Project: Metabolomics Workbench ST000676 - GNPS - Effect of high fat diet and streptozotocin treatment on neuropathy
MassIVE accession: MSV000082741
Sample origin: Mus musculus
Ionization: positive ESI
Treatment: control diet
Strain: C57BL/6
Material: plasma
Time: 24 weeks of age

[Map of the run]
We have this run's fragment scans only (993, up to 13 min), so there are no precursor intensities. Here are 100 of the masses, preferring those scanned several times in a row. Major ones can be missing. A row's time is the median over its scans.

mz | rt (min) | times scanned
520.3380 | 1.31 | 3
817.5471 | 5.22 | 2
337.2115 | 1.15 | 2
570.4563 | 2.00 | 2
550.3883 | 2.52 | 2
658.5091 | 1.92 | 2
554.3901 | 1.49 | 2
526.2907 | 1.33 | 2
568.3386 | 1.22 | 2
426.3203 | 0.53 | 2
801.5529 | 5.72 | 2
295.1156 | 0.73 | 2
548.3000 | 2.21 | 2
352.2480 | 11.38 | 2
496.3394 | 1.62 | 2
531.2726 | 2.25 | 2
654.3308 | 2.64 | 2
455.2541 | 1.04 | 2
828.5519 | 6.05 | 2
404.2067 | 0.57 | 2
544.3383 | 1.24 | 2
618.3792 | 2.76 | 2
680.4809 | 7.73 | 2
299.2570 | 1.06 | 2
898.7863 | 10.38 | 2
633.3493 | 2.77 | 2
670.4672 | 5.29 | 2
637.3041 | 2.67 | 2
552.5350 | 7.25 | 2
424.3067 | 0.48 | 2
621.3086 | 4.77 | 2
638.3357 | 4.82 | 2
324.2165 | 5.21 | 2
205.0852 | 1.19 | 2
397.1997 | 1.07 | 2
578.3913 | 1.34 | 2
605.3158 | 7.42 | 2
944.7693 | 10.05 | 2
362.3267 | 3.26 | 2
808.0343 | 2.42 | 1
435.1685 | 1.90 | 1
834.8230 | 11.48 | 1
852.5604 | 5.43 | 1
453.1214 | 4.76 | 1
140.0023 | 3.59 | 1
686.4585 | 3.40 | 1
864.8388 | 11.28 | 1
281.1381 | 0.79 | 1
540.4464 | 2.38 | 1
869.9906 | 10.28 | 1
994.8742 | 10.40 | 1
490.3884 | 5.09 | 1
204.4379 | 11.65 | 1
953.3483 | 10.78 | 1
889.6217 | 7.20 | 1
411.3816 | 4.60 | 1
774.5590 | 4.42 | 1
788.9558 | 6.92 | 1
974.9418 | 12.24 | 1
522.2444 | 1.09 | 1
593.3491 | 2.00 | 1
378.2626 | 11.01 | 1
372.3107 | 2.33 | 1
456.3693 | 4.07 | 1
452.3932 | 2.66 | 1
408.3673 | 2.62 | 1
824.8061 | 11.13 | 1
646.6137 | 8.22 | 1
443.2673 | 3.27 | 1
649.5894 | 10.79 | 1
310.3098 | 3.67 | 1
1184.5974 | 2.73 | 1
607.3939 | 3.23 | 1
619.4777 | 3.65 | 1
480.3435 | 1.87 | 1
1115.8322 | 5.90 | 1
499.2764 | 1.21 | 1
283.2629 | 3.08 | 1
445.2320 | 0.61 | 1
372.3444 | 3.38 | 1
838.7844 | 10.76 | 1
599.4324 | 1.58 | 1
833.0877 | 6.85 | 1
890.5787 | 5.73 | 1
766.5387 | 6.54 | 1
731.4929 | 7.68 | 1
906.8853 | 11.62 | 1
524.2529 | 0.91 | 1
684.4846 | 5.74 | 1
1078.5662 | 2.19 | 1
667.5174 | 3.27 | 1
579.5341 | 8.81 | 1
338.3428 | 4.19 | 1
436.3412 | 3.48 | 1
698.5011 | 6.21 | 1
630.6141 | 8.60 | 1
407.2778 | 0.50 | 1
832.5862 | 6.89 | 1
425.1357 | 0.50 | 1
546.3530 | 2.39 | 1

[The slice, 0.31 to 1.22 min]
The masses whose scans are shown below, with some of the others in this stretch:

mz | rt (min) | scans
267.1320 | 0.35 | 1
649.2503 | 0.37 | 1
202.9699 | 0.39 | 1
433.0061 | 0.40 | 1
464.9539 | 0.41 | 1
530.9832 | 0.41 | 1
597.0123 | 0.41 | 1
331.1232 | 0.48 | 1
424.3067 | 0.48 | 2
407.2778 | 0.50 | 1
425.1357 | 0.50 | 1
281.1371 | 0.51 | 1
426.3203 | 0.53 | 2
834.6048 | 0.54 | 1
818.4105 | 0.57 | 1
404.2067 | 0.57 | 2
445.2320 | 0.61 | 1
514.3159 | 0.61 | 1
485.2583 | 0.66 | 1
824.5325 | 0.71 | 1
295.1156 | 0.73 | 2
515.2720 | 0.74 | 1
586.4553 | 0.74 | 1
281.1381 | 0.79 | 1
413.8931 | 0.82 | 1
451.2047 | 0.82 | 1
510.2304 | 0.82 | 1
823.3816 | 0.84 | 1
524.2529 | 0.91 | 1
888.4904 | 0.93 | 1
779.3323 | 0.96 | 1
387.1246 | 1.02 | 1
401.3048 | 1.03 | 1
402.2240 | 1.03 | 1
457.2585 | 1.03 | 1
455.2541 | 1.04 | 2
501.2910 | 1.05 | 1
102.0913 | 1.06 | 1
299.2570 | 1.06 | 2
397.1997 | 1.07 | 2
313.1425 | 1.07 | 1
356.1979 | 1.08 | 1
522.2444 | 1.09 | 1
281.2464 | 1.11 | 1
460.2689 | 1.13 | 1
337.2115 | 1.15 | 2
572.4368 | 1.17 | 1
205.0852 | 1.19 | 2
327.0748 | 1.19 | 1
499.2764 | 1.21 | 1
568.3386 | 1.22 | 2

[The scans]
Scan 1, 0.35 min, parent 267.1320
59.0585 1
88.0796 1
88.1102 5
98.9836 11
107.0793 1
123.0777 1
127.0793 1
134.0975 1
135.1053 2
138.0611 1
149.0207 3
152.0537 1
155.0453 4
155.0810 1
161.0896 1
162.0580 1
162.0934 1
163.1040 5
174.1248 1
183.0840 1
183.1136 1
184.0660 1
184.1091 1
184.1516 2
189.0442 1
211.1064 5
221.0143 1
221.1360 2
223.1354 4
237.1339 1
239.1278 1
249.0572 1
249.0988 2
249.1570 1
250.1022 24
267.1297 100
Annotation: Composition C11H20N2NaO4+; not identified further. Another ion of the same compound would help confirm this.

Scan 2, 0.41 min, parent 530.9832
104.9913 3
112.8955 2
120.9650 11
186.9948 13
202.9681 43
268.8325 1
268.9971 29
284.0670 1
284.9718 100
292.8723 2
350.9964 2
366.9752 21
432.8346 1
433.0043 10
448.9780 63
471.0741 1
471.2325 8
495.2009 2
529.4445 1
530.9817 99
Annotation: Reads as inorganic or metal-containing ion. (p = 0.80)

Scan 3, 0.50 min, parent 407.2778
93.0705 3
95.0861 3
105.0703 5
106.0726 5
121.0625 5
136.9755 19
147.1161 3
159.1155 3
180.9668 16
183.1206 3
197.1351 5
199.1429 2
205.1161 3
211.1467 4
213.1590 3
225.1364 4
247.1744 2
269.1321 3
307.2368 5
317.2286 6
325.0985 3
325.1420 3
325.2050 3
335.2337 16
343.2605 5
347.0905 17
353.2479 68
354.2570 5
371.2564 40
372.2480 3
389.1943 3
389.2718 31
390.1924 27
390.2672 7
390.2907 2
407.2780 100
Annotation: Composition C24H39O5+; not identified further.

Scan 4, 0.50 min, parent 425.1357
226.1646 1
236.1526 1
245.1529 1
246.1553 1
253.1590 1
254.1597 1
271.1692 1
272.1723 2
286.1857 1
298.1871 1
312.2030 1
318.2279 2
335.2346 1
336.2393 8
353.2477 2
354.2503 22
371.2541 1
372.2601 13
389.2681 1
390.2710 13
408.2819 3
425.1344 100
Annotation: Composition C22H26KO6+; not identified further. Another ion of the same compound would help confirm this.

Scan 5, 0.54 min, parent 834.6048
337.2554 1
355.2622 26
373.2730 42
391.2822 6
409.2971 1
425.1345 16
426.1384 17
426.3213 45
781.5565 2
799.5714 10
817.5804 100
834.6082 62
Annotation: Tentatively cholic acid, CC(CCC(=O)O)C1CCC2C3C(O)CC4CC(O)CCC4(C)C3CC(O)C12C or a related isomer (C24H40O5, [2M+NH4]+). Another ion of the same compound would help confirm this. (p = 0.69).
Peak formulas, by exact mass:
- 355.2622 C24H35O2+
- 373.2730 C24H37O3+
- 391.2822 C24H39O4+
- 426.1384 C19H24NO10+
- 426.3213 C24H44NO5+
- 799.5714 C48H79O9+
- 817.5804 C48H81O10+
- 834.6082 precursor

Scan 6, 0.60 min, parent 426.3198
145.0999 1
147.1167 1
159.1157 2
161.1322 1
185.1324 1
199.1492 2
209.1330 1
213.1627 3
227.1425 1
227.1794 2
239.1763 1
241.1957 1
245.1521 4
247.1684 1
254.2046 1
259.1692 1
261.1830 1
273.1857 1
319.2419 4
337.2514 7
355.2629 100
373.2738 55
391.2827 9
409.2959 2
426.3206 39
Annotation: Appears at about the same time as scan 5, and the two masses fit one molecule, C24H40O5, as [2M+NH4]+ there and [M+NH4]+ here. [M+NH4]+ of cholic acid (C24H40O5); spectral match. CC(CCC(=O)O)C1CCC2C3C(O)CC4CC(O)CCC4(C)C3CC(O)C12C.
Peak formulas, by exact mass:
- 145.0999 C11H13+
- 147.1167 C11H15+
- 159.1157 C12H15+
- 161.1322 C12H17+
- 209.1330 C16H17+
- 213.1627 C16H21+
- 227.1425 C16H19O+
- 227.1794 C17H23+
- 337.2514 C24H33O+
- 355.2629 C24H35O2+
- 373.2738 C24H37O3+
- 391.2827 C24H39O4+
- 426.3206 precursor

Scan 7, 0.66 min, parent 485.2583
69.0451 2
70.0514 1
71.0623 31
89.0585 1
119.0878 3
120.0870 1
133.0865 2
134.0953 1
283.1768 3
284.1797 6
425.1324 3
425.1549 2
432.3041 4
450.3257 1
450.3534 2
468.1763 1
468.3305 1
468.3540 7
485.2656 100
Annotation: By mass alone: 133.0865 C6H13O3+, 69.0451 C3H5N2+. No formula scored well. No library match.

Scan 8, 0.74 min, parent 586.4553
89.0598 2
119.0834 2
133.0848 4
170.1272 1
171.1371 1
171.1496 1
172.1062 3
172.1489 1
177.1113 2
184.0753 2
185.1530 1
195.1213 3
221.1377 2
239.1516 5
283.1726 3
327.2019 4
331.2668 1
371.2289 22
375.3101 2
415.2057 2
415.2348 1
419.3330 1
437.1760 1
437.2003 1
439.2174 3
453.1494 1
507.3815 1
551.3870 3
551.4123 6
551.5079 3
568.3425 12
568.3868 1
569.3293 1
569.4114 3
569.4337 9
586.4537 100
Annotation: Ion formula probably C29H64NO10+. This spectrum alone may not be enough to confirm it. (p = 0.56).
Peak formulas, by exact mass:
- 89.0598 C4H9O2+
- 133.0848 C6H13O3+
- 171.1371 C10H19O2+
- 177.1113 C8H17O4+
- 184.0753 C12H10NO+
- 185.1530 C11H21O2+
- 195.1213 C8H19O5+
- 221.1377 C10H21O5+
- 239.1516 C13H21NO3+•
- 283.1726 C12H27O7+
- 327.2019 C14H31O8+
- 371.2289 C16H35O9+
- 551.4123 C29H59O9+
- 586.4537 precursor

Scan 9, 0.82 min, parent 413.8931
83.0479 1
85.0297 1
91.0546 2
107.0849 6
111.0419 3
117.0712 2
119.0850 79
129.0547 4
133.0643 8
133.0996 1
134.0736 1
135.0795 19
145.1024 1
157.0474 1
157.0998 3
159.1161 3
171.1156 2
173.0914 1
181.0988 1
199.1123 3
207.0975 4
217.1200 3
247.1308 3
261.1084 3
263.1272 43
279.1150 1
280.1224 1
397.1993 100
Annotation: By mass alone: 119.0850 C9H11+, 107.0849 C8H11+. No formula scored well. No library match.

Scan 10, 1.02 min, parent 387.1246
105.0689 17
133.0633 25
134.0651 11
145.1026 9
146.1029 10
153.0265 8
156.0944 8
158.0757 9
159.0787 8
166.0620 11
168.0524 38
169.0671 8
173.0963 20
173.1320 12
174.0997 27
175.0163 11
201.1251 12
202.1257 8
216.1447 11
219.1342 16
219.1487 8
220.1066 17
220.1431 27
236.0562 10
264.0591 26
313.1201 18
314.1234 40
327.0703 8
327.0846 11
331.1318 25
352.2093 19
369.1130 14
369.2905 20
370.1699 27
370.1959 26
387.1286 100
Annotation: Losses from the precursor: H2O to 369.1130. By mass alone: 173.1320 C13H17+, 105.0689 C8H9+. No formula scored well. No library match.

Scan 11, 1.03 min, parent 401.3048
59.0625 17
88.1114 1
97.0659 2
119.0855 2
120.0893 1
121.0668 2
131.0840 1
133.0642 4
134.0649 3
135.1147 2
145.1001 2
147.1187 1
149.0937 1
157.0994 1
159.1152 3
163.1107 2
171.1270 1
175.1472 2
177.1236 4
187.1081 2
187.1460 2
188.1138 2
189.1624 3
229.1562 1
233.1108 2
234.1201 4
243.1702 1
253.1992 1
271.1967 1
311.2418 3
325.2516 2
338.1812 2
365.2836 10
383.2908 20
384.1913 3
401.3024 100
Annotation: Composition C26H41O3+; not identified further.

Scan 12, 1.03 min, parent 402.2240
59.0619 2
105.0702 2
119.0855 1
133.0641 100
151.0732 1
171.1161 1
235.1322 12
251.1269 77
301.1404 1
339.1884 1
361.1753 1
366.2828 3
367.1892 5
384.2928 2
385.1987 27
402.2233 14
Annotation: Ion formula probably C23H32NO5+. (p = 0.67).
Peak formulas, by exact mass:
- 133.0641 C9H9O+
- 235.1322 C14H19O3+
- 251.1269 C14H19O4+
- 367.1892 C23H27O4+
- 385.1987 C23H29O5+
- 402.2233 precursor

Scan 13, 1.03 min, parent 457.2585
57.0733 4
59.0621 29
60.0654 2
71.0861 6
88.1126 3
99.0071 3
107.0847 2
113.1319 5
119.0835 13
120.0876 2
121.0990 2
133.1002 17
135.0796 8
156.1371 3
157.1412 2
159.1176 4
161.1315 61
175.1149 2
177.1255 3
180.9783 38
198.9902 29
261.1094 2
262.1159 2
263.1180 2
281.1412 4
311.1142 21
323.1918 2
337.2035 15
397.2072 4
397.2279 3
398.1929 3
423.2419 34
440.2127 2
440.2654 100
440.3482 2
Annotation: By mass alone: 161.1315 C12H17+, 133.1002 C10H13+, 113.1319 C8H17+, 71.0861 C5H11+. No formula scored well. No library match.

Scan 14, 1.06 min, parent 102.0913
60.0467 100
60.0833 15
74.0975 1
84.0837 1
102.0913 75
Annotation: Ion formula probably C5H12NO+.

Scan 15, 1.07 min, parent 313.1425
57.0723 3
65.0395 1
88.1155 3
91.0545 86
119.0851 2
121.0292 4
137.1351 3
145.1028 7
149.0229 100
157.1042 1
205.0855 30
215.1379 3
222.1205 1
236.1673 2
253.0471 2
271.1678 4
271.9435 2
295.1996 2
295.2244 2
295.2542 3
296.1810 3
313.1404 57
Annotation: Likely Benzyl butyl phthalate, CCCCOC(=O)c1ccccc1C(=O)OCc1ccccc1 or a close isomer (C19H20O4, [M+H]+). (p = 0.71). Likely class: Benzene and substituted derivatives.
Peak formulas, by exact mass:
- 91.0545 C7H7+
- 149.0229 C8H5O3+
- 205.0855 C12H13O3+
- 313.1404 precursor

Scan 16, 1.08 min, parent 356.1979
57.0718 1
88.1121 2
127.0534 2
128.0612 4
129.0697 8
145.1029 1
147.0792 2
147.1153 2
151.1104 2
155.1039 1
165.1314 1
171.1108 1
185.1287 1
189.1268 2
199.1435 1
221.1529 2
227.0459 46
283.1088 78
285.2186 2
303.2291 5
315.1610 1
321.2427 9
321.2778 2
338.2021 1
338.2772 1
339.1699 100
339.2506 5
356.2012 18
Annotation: Losses from the precursor: NH3 to 339.1699. Formula candidates: C20H26N3O3+, score 0.71. If right, neutral C20H25N3O3, [M+H]+. If C20H26N3O3+: assigned product ions: 339.1699 C20H23N2O3+, 283.1088 C16H15N2O3+, 227.0459 C12H7N2O3+, 129.0697 C10H9+. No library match.

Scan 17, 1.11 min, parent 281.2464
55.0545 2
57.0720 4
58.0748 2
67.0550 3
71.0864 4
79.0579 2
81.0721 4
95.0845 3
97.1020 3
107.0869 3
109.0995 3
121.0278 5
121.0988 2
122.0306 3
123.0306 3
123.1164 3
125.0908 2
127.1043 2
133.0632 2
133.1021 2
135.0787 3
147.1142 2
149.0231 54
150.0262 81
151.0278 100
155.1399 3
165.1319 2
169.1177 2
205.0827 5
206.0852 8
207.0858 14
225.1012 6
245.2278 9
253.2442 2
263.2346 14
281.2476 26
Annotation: Ion formula probably C18H33O2+. Another ion of the same compound would help confirm this. Some main peaks are unassigned, so the spectrum may be mixed.

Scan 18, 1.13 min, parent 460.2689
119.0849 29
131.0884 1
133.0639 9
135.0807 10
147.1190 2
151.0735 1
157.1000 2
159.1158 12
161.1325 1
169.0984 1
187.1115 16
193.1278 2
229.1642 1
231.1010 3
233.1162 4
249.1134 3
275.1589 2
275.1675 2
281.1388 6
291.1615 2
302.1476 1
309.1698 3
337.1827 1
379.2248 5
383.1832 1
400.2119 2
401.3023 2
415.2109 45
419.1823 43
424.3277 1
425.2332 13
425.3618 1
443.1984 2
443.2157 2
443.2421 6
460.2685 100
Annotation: C26H38NO6+; most likely C26H34O6 as [M+NH4]+. No structure assigned. A better scan would help confirm this. (p = 0.73).
Peak formulas, by exact mass:
- 119.0849 C9H11+
- 133.0639 C9H9O+
- 135.0807 C9H11O+
- 159.1158 C12H15+
- 187.1115 C13H15O+
- 231.1010 C14H15O3+
- 233.1162 C14H17O3+
- 281.1388 C15H21O5+
- 309.1698 C17H25O5+
- 379.2248 C25H31O3+
- 400.2119 C23H30NO5+
- 415.2109 C24H31O6+
- 425.2332 C26H33O5+
- 443.2421 C26H35O6+
- 460.2685 precursor

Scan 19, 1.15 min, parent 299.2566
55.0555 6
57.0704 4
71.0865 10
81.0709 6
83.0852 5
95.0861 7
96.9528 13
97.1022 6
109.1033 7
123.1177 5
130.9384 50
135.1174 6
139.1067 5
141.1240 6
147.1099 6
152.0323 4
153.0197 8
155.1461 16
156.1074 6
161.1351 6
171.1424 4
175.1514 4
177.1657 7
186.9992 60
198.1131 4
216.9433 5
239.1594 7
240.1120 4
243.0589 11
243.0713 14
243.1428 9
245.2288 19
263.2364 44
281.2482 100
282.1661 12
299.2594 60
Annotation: Composition C18H35O3+; not identified further. A better scan would help confirm this.

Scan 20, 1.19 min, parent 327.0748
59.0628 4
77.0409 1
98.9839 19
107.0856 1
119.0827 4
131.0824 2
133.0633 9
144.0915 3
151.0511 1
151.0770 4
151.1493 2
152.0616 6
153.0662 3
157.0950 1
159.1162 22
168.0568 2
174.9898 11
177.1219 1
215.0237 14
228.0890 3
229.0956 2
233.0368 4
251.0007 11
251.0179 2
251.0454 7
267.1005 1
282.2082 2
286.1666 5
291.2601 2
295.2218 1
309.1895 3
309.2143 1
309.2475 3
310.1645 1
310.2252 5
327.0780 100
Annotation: By mass alone: 107.0856 C8H11+. No formula scored well. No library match.

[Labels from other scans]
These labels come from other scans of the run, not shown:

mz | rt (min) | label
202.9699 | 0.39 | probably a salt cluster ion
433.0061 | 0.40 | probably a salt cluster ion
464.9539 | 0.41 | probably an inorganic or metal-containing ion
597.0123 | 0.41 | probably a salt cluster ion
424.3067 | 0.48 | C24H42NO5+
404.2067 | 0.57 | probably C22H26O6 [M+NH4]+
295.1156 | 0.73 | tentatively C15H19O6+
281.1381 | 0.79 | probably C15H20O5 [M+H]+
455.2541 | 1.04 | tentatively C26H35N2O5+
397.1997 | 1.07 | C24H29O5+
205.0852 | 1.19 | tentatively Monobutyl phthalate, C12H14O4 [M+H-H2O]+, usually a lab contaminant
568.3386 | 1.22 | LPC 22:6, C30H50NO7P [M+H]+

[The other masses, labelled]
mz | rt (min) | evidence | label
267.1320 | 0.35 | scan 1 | probably C11H20N2NaO4+
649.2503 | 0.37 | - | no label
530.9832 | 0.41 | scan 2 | probably an inorganic or metal-containing ion
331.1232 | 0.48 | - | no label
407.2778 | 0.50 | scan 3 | probably C24H39O5+
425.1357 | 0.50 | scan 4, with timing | probably [M+K]+ of the molecule that gives 404.2067 (C22H26O6)
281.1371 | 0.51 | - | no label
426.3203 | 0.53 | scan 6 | putatively cholic acid, C24H40O5 [M+NH4]+
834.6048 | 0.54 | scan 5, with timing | probably [2M+NH4]+ of the molecule that gives 426.3203 (putatively cholic acid)
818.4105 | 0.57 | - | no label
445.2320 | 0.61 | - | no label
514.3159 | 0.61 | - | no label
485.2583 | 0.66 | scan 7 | no label
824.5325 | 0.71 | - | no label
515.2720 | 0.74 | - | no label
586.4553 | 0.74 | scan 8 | tentatively C29H64NO10+
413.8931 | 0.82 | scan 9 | no label
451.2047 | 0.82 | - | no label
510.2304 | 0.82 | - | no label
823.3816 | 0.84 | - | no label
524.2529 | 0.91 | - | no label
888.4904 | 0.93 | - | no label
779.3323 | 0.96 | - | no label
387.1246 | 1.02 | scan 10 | no label
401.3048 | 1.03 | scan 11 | probably C26H41O3+
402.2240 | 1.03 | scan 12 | tentatively C23H32NO5+
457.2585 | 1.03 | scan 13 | no label
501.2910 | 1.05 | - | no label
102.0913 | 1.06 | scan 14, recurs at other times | tentatively C5H12NO+ (perhaps background, or a peak's tail)
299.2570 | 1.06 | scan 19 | probably C18H35O3+
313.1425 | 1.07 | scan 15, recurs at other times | likely Benzyl butyl phthalate or an isomer, C19H20O4 [M+H]+, usually a lab contaminant (perhaps background, or a peak's tail)
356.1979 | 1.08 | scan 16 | no label
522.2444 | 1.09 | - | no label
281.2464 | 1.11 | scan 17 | tentatively C18H33O2+ (the spectrum may be mixed)
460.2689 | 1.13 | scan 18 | probably C26H34O6 [M+NH4]+
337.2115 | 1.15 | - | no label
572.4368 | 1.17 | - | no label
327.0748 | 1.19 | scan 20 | no label
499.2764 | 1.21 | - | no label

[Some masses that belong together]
- At 0.53 min, 2 masses probably come from one molecule, putatively cholic acid (C24H40O5): 426.3203 [M+NH4]+ and 834.6048 [2M+NH4]+.
- At 0.57 min, 2 masses probably come from one molecule, C22H26O6: 404.2067 [M+NH4]+ and 425.1357 [M+K]+.